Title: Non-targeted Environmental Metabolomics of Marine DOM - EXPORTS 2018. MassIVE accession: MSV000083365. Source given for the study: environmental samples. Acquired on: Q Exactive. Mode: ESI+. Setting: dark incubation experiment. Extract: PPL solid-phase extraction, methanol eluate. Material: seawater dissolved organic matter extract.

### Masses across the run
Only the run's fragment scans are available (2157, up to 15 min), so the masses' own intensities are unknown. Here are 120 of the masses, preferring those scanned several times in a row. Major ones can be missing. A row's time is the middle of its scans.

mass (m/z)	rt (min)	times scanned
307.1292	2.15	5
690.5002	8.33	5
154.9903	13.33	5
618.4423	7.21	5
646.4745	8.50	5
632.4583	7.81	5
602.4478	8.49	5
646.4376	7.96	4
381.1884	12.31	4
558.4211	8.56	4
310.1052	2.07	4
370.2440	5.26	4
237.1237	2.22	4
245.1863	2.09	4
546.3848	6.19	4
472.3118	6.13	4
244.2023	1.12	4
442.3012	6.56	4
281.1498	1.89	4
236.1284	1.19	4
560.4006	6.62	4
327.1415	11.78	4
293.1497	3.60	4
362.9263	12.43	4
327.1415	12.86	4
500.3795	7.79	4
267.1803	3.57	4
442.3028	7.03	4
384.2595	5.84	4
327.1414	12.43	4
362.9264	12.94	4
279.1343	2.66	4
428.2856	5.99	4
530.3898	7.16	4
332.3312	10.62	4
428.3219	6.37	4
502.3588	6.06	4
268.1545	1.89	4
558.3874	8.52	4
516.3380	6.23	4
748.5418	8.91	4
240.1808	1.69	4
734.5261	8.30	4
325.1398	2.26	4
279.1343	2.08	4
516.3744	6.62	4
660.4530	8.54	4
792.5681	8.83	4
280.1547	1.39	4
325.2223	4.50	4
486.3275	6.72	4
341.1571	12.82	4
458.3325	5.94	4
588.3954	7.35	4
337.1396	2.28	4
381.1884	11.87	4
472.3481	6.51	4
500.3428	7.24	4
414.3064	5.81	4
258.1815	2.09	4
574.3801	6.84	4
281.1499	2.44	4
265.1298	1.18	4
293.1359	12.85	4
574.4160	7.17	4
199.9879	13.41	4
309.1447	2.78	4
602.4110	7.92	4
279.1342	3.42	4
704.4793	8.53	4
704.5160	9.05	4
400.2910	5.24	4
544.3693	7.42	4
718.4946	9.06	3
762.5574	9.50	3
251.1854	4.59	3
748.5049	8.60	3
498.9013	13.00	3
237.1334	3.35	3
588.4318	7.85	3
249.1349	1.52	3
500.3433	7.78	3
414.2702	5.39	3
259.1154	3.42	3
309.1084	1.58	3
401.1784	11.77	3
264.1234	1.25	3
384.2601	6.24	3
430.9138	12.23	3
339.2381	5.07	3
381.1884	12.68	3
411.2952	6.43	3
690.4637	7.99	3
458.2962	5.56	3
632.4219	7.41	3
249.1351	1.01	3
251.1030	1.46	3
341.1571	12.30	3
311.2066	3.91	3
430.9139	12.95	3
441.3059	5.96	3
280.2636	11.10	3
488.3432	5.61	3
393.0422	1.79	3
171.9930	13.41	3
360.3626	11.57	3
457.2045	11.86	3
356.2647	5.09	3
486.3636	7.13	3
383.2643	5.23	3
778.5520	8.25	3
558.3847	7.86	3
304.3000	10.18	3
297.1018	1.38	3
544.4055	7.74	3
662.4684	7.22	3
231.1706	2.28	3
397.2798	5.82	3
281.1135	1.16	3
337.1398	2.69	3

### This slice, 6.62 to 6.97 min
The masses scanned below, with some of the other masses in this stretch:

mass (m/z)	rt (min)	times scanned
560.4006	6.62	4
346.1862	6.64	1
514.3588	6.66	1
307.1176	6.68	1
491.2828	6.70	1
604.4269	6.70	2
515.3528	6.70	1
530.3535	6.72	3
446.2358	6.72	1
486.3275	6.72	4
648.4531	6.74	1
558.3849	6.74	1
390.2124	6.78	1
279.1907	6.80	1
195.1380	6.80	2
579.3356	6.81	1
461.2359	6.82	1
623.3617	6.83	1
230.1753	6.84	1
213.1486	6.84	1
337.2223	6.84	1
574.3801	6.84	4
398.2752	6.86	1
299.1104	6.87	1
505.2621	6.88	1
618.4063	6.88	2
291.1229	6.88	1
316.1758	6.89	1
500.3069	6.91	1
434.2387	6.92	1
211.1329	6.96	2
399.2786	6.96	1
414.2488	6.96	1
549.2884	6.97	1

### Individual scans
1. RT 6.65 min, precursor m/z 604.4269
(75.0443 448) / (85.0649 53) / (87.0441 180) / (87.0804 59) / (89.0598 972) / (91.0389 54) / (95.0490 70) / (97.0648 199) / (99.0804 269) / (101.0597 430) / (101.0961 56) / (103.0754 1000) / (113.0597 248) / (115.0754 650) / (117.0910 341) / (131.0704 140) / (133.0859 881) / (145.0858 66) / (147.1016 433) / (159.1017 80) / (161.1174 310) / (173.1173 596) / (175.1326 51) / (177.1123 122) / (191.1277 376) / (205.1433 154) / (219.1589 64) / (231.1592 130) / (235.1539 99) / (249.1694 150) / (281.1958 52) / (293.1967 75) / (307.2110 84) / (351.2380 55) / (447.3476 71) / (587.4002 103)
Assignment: Ion C28H62NO12+, likely [M+NH4]+ of C28H58O12; structure open. Estimated probability 0.90. Likely class: Organooxygen compounds.
Peak assignments: 75.0443 C3H7O2+ | 85.0649 C5H9O+ | 87.0441 C4H7O2+ | 87.0804 C5H11O+ | 89.0598 C4H9O2+ | 91.0389 C3H7O3+ | 95.0490 C6H7O+ | 97.0648 C6H9O+ | 99.0804 C6H11O+ | 101.0597 C5H9O2+ | 101.0961 C6H13O+ | 103.0754 C5H11O2+ | 113.0597 C6H9O2+ | 115.0754 C6H11O2+ | 117.0910 C6H13O2+ | 131.0704 C6H11O3+ | 133.0859 C6H13O3+ | 145.0858 C7H13O3+ | 147.1016 C7H15O3+ | 159.1017 C8H15O3+ | 161.1174 C8H17O3+ | 173.1173 C9H17O3+ | 175.1326 C9H19O3+ | 177.1123 C8H17O4+ | 191.1277 C9H19O4+ | 205.1433 C10H21O4+ | 219.1589 C11H23O4+ | 231.1592 C12H23O4+ | 235.1539 C11H23O5+ | 249.1694 C12H25O5+ | 281.1958 C13H29O6+ | 293.1967 C14H29O6+ | 307.2110 C15H31O6+ | 587.4002 C28H59O12+ (loss of NH3)

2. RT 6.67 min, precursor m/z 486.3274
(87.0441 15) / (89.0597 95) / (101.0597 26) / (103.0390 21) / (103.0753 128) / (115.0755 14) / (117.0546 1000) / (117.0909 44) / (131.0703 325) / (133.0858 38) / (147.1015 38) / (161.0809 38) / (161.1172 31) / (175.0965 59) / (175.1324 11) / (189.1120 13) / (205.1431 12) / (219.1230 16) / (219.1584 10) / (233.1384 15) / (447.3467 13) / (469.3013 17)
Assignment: Ion C22H48NO10+, likely [M+NH4]+ of C22H44O10; structure open. Estimated probability 0.99. Likely class: Carboxylic acids and derivatives.
Peak assignments: 89.0597 C4H9O2+ | 103.0753 C5H11O2+ | 117.0546 C5H9O3+ | 117.0909 C6H13O2+ | 131.0703 C6H11O3+ | 175.0965 C8H15O4+
Structure candidates for C22H44O10 [M+NH4]+, most likely first: COCCOCCOCCOCCOCCOCCOCCOCCC(=O)OC(C)(C)C, p=16% | CCCCOCCOCCOCCOCCOCCOCCOCCOCCC(=O)OC, p=11% | CCOC(=O)CCOCCOCCOCCOCCOCCOCCOCCOC(C)C, p=5% | none of these, p=68%

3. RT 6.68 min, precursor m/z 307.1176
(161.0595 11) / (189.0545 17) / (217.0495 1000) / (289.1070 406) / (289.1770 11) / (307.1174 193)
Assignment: Ion C16H19O6+, likely [M+H]+ of C16H18O6; structure open. Estimated probability 0.94.
Peak assignments: 217.0495 C12H9O4+ (loss of C4H10O2) | 289.1070 C16H17O5+ (loss of H2O) | 307.1174 C16H19O6+ precursor

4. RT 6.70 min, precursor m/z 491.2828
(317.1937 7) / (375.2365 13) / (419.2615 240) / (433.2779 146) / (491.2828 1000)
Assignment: Comes out with scan 2, and the two masses fit one molecule, C22H44O10, as [M+NH4]+ there and [M+Na]+ here. The ion is then C22H44NaO10+.
Peak assignments: 375.2365 C17H36NaO7+ | 419.2615 C19H40NaO8+ (loss of C3H4O2) | 433.2779 C20H42NaO8+ (loss of C2H2O2) | 491.2828 C22H44NaO10+ precursor
Structure candidates for C22H44O10 [M+Na]+, most likely first: CCC(C)COCCOCCOCCOCCOCCOCCOCCOCCC(=O)O, p=16% | CCCCCOCCOCCOCCOCCOCCOCCOCCOCCC(=O)O, p=3% | none of these, p=81%

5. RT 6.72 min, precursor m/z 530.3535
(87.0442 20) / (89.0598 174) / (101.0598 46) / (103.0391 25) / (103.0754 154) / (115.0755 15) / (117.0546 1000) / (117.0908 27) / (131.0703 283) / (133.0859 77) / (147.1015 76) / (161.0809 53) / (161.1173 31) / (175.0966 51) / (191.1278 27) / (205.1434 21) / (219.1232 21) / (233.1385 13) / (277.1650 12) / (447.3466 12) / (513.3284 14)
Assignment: Ion C24H52NO11+, likely [M+NH4]+ of C24H48O11; structure open. Estimated probability 1.00. Likely class: Carboxylic acids and derivatives.
Peak assignments: 89.0598 C4H9O2+ | 101.0598 C5H9O2+ | 103.0754 C5H11O2+ | 117.0546 C5H9O3+ | 131.0703 C6H11O3+ | 133.0859 C6H13O3+ | 147.1015 C7H15O3+ | 161.0809 C7H13O4+ | 175.0966 C8H15O4+
Structure candidates for C24H48O11 [M+NH4]+, most likely first: COCCOCCOCCOCCOCCOCCOCCOCCOCCC(=O)OC(C)(C)C, p=9% | CCCCOCCOCCOCCOCCOCCOCCOCCOCCOCCC(=O)OC, p=5% | none of these, p=86%

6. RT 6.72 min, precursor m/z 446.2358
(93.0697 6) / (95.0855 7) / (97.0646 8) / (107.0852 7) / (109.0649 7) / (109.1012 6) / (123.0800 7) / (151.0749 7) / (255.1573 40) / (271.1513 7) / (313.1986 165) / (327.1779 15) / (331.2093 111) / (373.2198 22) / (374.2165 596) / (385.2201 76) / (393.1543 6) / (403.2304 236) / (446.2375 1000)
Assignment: Mass differences fit HNCO to 403.2304. Tentative formulas, best first: C19H37NNaO9+ 0.22. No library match.

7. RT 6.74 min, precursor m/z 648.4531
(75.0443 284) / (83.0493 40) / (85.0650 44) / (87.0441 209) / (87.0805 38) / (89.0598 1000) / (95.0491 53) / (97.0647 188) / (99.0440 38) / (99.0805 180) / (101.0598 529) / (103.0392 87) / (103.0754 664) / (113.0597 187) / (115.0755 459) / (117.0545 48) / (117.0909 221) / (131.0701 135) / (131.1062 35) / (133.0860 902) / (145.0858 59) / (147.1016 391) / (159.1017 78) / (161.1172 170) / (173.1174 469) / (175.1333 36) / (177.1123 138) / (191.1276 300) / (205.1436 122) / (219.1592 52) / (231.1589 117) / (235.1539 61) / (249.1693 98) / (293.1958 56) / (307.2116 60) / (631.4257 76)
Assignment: Ion C30H66NO13+, likely [M+NH4]+ of C30H62O13; structure open. Estimated probability 0.84. Likely class: Organooxygen compounds.
Peak assignments: 75.0443 C3H7O2+ | 83.0493 C5H7O+ | 85.0650 C5H9O+ | 87.0441 C4H7O2+ | 89.0598 C4H9O2+ | 95.0491 C6H7O+ | 97.0647 C6H9O+ | 99.0805 C6H11O+ | 101.0598 C5H9O2+ | 103.0392 C4H7O3+ | 103.0754 C5H11O2+ | 113.0597 C6H9O2+ | 115.0755 C6H11O2+ | 117.0545 C5H9O3+ | 117.0909 C6H13O2+ | 131.0701 C6H11O3+ | 133.0860 C6H13O3+ | 145.0858 C7H13O3+ | 147.1016 C7H15O3+ | 159.1017 C8H15O3+ | 161.1172 C8H17O3+ | 173.1174 C9H17O3+ | 177.1123 C8H17O4+ | 191.1276 C9H19O4+ | 205.1436 C10H21O4+ | 219.1592 C11H23O4+ | 231.1589 C12H23O4+ | 235.1539 C11H23O5+ | 249.1693 C12H25O5+ | 293.1958 C14H29O6+ | 307.2116 C15H31O6+ | 631.4257 C30H63O13+ (loss of NH3)

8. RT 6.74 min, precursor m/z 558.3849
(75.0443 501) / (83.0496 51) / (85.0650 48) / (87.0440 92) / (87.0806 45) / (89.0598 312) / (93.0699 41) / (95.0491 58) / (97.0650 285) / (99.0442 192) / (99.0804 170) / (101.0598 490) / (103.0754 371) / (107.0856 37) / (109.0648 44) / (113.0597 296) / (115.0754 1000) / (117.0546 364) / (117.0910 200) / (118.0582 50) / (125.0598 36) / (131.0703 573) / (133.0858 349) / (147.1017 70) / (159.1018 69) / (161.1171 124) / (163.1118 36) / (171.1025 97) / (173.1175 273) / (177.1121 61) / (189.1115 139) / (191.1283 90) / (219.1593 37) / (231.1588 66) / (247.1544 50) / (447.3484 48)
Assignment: Tentative composition C26H56NO11+. This spectrum alone may not be enough to confirm it. Estimated probability 0.73.
Peak assignments: 75.0443 C3H7O2+ | 83.0496 C5H7O+ | 85.0650 C5H9O+ | 87.0440 C4H7O2+ | 87.0806 C5H11O+ | 89.0598 C4H9O2+ | 93.0699 C7H9+ | 95.0491 C6H7O+ | 97.0650 C6H9O+ | 99.0442 C5H7O2+ | 99.0804 C6H11O+ | 101.0598 C5H9O2+ | 103.0754 C5H11O2+ | 109.0648 C7H9O+ | 113.0597 C6H9O2+ | 115.0754 C6H11O2+ | 117.0546 C5H9O3+ | 117.0910 C6H13O2+ | 131.0703 C6H11O3+ | 133.0858 C6H13O3+ | 147.1017 C7H15O3+ | 159.1018 C8H15O3+ | 161.1171 C8H17O3+ | 171.1025 C9H15O3+ | 173.1175 C9H17O3+ | 177.1121 C8H17O4+ | 189.1115 C9H17O4+ | 191.1283 C9H19O4+ | 231.1588 C12H23O4+ | 247.1544 C12H23O5+

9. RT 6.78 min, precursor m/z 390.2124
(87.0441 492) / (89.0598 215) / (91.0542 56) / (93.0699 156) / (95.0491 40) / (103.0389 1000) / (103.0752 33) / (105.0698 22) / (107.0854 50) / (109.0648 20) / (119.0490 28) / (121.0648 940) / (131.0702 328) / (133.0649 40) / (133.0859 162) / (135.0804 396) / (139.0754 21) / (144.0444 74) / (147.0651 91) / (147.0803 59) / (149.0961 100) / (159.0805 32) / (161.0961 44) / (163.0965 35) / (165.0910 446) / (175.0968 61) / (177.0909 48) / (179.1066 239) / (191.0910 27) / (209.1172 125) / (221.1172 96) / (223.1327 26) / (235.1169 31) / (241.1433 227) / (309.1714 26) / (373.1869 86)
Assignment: [M+NH4]+ of C18H28O8; best candidate, uncertain: O=C(O)COCCOCCOCCOCCOCCOc1ccccc1. Estimated probability 0.53.
Peak assignments: 87.0441 C4H7O2+ | 89.0598 C4H9O2+ | 91.0542 C7H7+ | 93.0699 C7H9+ | 95.0491 C6H7O+ | 103.0389 C4H7O3+ | 107.0854 C8H11+ | 121.0648 C8H9O+ | 131.0702 C6H11O3+ | 133.0859 C6H13O3+ | 135.0804 C9H11O+ | 147.0651 C6H11O4+ | 147.0803 C10H11O+ | 149.0961 C10H13O+ | 161.0961 C11H13O+ | 165.0910 C10H13O2+ | 175.0968 C8H15O4+ | 177.0909 C11H13O2+ | 179.1066 C11H15O2+ | 209.1172 C12H17O3+ | 241.1433 C13H21O4+ | 373.1869 C18H29O8+ (loss of NH3)
Structure candidates for C18H28O8 [M+NH4]+, most likely first: O=C(O)COCCOCCOCCOCCOCCOc1ccccc1, p=53% | none of these, p=47%

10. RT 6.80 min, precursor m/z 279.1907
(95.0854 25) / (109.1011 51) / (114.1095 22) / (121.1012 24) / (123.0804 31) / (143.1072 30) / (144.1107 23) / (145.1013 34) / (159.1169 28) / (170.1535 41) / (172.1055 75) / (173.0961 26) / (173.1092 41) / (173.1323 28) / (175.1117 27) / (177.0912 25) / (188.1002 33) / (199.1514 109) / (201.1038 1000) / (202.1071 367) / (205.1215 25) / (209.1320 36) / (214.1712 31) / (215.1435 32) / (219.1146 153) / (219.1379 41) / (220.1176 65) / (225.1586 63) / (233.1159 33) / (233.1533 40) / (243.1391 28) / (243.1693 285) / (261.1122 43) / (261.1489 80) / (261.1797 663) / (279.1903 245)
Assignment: Mass differences fit H2O to 261.1797, 2 H2O to 243.1693. Low-mass fragments fit 109.1011 C8H13+. Formula: undetermined. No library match.

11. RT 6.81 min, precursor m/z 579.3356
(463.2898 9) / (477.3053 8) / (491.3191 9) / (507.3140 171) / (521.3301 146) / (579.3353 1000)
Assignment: Ion C26H52NaO12+, likely [M+Na]+ of C26H52O12; structure open. Estimated probability 0.93. Likely class: Carboxylic acids and derivatives. Another ion of the same compound would help confirm this.
Peak assignments: 463.2898 C23H43O9+ | 477.3053 C24H45O9+ | 491.3191 C23H48NaO9+ (loss of C3H4O3) | 507.3140 C23H48NaO10+ (loss of C3H4O2) | 521.3301 C24H50NaO10+ (loss of C2H2O2) | 579.3353 C26H52NaO12+ precursor

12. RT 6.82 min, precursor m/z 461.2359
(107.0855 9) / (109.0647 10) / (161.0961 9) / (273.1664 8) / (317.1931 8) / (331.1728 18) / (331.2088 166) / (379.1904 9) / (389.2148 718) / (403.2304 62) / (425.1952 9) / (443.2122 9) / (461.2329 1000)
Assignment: Tentative formulas, best first: C26H37O5S+ 0.87. If right, neutral C26H36O5S, [M+H]+. Under C26H37O5S+: peaks explained: 403.2304 C24H35O3S+, 389.2148 C23H33O3S+, 331.2088 C21H31OS+. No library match.

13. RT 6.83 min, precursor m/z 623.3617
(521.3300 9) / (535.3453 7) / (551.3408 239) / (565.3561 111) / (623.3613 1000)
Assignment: Ion C28H56NaO13+, likely [M+Na]+ of C28H56O13; structure open. Estimated probability 0.92. Likely class: Carboxylic acids and derivatives. Another ion of the same compound would help confirm this.
Peak assignments: 551.3408 C25H52NaO11+ (loss of C3H4O2) | 565.3561 C26H54NaO11+ (loss of C2H2O2) | 623.3613 C28H56NaO13+ precursor

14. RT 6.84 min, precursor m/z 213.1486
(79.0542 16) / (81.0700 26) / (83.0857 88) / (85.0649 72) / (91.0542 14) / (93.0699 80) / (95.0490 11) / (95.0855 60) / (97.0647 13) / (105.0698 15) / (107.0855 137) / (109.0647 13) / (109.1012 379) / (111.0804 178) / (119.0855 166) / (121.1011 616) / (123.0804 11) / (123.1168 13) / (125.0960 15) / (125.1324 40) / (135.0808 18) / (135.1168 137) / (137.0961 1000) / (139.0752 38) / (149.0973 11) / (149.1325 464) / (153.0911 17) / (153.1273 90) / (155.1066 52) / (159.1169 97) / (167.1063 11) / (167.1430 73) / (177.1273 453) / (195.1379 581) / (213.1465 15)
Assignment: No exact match. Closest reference: Loliolide, CC1(C)CC(O)CC2(C)OC(=O)C=C12 ([M+H]+ 197.1172), shifted by +16.0313 (+CH4). That gives C12H20O3 ([M+H]+). The formula is firmer than the structure.
Peak assignments: 79.0542 C6H7+ | 81.0700 C6H9+ | 91.0542 C7H7+ | 93.0699 C7H9+ | 95.0490 C6H7O+ | 95.0855 C7H11+ | 105.0698 C8H9+ | 107.0855 C8H11+ | 109.0647 C7H9O+ | 109.1012 C8H13+ | 111.0804 C7H11O+ | 119.0855 C9H11+ | 121.1011 C9H13+ (loss of C3H8O3) | 123.0804 C8H11O+ (loss of C4H10O2) | 123.1168 C9H15+ (loss of C3H6O3) | 125.0960 C8H13O+ (loss of C4H8O2) | 125.1324 C9H17+ (loss of C3H4O3) | 135.0808 C9H11O+ | 135.1168 C10H15+ (loss of C2H6O3) | 137.0961 C9H13O+ (loss of C3H8O2) | 139.0752 C8H11O2+ (loss of C4H10O) | 149.1325 C11H17+ (loss of CH2O2 + H2O) | 153.0911 C9H13O2+ (loss of C3H8O) | 153.1273 C10H17O+ (loss of C2H4O2) | 159.1169 C12H15+ (loss of 3 H2O) | 167.1063 C10H15O2+ (loss of C2H6O) | 167.1430 C11H19O+ (loss of CH2O2) | 177.1273 C12H17O+ (loss of 2 H2O) | 195.1379 C12H19O2+ (loss of H2O) | 213.1465 C12H21O3+ precursor

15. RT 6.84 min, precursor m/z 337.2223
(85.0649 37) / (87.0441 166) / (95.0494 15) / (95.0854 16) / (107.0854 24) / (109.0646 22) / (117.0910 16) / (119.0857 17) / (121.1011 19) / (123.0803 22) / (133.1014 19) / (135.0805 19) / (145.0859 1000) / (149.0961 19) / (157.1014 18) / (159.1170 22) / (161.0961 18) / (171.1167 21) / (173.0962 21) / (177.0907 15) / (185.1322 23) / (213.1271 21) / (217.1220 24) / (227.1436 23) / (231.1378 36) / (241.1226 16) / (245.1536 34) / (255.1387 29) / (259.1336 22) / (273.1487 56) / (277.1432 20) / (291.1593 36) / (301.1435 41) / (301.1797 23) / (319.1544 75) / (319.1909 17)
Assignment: Tentative composition C16H33O7+. Another ion of the same compound would help confirm this. Estimated probability 0.76.
Peak assignments: 87.0441 C4H7O2+ | 145.0859 C7H13O3+

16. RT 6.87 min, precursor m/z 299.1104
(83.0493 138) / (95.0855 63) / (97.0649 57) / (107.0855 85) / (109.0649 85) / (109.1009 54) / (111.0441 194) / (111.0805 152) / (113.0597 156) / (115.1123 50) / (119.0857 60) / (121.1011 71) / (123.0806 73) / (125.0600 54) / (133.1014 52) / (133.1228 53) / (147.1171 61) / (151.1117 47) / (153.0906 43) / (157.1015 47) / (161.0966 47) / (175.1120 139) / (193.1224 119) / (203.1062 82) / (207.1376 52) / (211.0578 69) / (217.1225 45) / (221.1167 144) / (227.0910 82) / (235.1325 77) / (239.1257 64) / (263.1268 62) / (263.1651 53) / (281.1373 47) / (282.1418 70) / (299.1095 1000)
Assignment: Tentative composition C12H20NaO7+. A better scan would help confirm this. Estimated probability 0.83.
Peak assignments: 83.0493 C5H7O+ | 95.0855 C7H11+ | 97.0649 C6H9O+ | 107.0855 C8H11+ | 109.0649 C7H9O+ | 109.1009 C8H13+ | 111.0441 C6H7O2+ | 111.0805 C7H11O+ | 113.0597 C6H9O2+ | 115.1123 C7H15O+ | 119.0857 C9H11+ | 121.1011 C9H13+ | 123.0806 C8H11O+ | 125.0600 C7H9O2+ | 133.1014 C10H13+ | 133.1228 C7H17O2+ | 147.1171 C11H15+ | 151.1117 C10H15O+ | 153.0906 C9H13O2+ | 157.1015 C12H13+ | 161.0966 C11H13O+ | 211.0578 C8H12NaO5+ (loss of C4H8O2) | 227.0910 C11H15O5+ | 299.1095 C12H20NaO7+ precursor
Structure candidates for C12H20O7 [M+Na]+, most likely first: Triethyl citrate, CCOC(=O)CC(O)(CC(=O)OCC)C(=O)OCC, p=24% | none of these, p=76%

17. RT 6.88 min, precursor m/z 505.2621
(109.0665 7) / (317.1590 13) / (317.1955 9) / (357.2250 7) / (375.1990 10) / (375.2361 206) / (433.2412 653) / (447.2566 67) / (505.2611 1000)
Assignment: Ion C22H42NaO11+, likely [M+Na]+ of C22H42O11; structure open. Estimated probability 0.89. Likely class: Carboxylic acids and derivatives.
Peak assignments: 375.2361 C17H36NaO7+ | 433.2412 C19H38NaO9+ (loss of C3H4O2) | 447.2566 C20H40NaO9+ (loss of C2H2O2) | 505.2611 C22H42NaO11+ precursor
Structure candidates for C22H42O11 [M+Na]+, most likely first: C=CCOCCOCCOCCOCCOCCOCCOCCOCCOCCC(=O)O, p=46% | O=C(O)CCOCCOCCOCCOCCOCCOCCOCCOC1CCCCO1, p=6% | none of these, p=48%

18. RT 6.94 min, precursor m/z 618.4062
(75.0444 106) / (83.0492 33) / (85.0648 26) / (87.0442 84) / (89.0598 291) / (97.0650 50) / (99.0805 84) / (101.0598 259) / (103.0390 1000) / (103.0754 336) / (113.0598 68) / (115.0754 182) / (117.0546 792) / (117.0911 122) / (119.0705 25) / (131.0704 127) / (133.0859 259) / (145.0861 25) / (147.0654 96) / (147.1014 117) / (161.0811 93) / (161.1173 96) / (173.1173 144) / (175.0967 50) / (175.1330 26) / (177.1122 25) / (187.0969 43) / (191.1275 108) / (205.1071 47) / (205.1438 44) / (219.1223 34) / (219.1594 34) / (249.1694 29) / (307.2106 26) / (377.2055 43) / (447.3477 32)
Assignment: Appears at about the same time as scan 13, and the two masses fit one molecule, C28H56O13, as [M+Na]+ there and [M+NH4]+ here. The ion is then C28H60NO13+.
Peak assignments: 75.0444 C3H7O2+ | 87.0442 C4H7O2+ | 89.0598 C4H9O2+ | 97.0650 C6H9O+ | 99.0805 C6H11O+ | 101.0598 C5H9O2+ | 103.0390 C4H7O3+ | 103.0754 C5H11O2+ | 113.0598 C6H9O2+ | 115.0754 C6H11O2+ | 117.0546 C5H9O3+ | 117.0911 C6H13O2+ | 131.0704 C6H11O3+ | 133.0859 C6H13O3+ | 147.0654 C6H11O4+ | 147.1014 C7H15O3+ | 161.0811 C7H13O4+ | 161.1173 C8H17O3+ | 173.1173 C9H17O3+ | 175.0967 C8H15O4+ | 187.0969 C9H15O4+ | 191.1275 C9H19O4+ | 205.1071 C9H17O5+ | 205.1438 C10H21O4+

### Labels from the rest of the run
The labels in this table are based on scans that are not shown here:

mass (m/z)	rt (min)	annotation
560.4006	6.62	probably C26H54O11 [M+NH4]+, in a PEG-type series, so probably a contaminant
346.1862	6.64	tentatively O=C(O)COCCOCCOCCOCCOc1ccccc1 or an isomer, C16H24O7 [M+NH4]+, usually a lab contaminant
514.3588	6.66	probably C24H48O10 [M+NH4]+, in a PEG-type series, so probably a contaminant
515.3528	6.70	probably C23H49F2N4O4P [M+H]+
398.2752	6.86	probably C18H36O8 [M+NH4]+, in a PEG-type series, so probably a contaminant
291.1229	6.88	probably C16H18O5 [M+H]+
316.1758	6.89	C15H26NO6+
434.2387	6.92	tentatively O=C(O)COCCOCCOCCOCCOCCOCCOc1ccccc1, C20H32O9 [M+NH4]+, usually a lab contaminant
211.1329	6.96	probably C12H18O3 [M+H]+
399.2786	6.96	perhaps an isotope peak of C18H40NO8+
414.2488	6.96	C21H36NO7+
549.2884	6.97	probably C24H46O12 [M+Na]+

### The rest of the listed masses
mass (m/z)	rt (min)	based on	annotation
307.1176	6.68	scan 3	probably C16H18O6 [M+H]+
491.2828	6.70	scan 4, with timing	probably [M+Na]+ of the molecule that gives 486.3275 (C22H44O10), in a PEG-type series, so probably a contaminant
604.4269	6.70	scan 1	probably C28H58O12 [M+NH4]+, in a PEG-type series, so probably a contaminant
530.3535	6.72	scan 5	probably C24H48O11 [M+NH4]+, in a PEG-type series, so probably a contaminant
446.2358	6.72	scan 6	not assigned
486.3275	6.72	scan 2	probably C22H44O10 [M+NH4]+, in a PEG-type series, so probably a contaminant
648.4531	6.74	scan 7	probably C30H62O13 [M+NH4]+, in a PEG-type series, so probably a contaminant
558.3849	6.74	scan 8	tentatively C26H56NO11+, in a PEG-type series, so probably a contaminant
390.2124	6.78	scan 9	tentatively O=C(O)COCCOCCOCCOCCOCCOc1ccccc1, C18H28O8 [M+NH4]+, usually a lab contaminant
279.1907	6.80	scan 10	not assigned
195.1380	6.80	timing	probably [M+H-H2O]+ of the molecule that gives 213.1486 (C12H20O3)
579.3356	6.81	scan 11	probably C26H52O12 [M+Na]+
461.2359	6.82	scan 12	not assigned
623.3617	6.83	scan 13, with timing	probably [M+Na]+ of the molecule that gives 618.4063 (C28H56O13), in a PEG-type series, so probably a contaminant
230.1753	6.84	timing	probably [M+NH4]+ of the molecule that gives 213.1486 (C12H20O3)
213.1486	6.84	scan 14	probably C12H20O3 [M+H]+
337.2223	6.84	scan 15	tentatively C16H33O7+
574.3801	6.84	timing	probably [M+NH4]+ of the molecule that gives 579.3356 (C26H52O12)
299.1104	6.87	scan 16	tentatively C12H20NaO7+
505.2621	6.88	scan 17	probably C22H42O11 [M+Na]+
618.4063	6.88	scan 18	probably C28H56O13 [M+NH4]+, in a PEG-type series, so probably a contaminant
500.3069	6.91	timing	probably [M+NH4]+ of the molecule that gives 505.2621 (C22H42O11)

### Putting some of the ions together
- At 6.72 min, 2 masses probably come from one molecule, C22H44O10, in a PEG-type series, so probably a contaminant: 486.3275 [M+NH4]+ and 491.2828 [M+Na]+.
- At 6.81 min, 2 masses probably come from one molecule, C26H52O12: 579.3356 [M+Na]+ and 574.3801 [M+NH4]+.
- At 6.84 min, 3 masses probably come from one molecule, C12H20O3: 213.1486 [M+H]+, 230.1753 [M+NH4]+ and 195.1380 [M+H-H2O]+.
- At 6.88 min, 2 masses probably come from one molecule, C22H42O11: 505.2621 [M+Na]+ and 500.3069 [M+NH4]+.
- At 6.88 min, 2 masses probably come from one molecule, C28H56O13, in a PEG-type series, so probably a contaminant: 618.4063 [M+NH4]+ and 623.3617 [M+Na]+.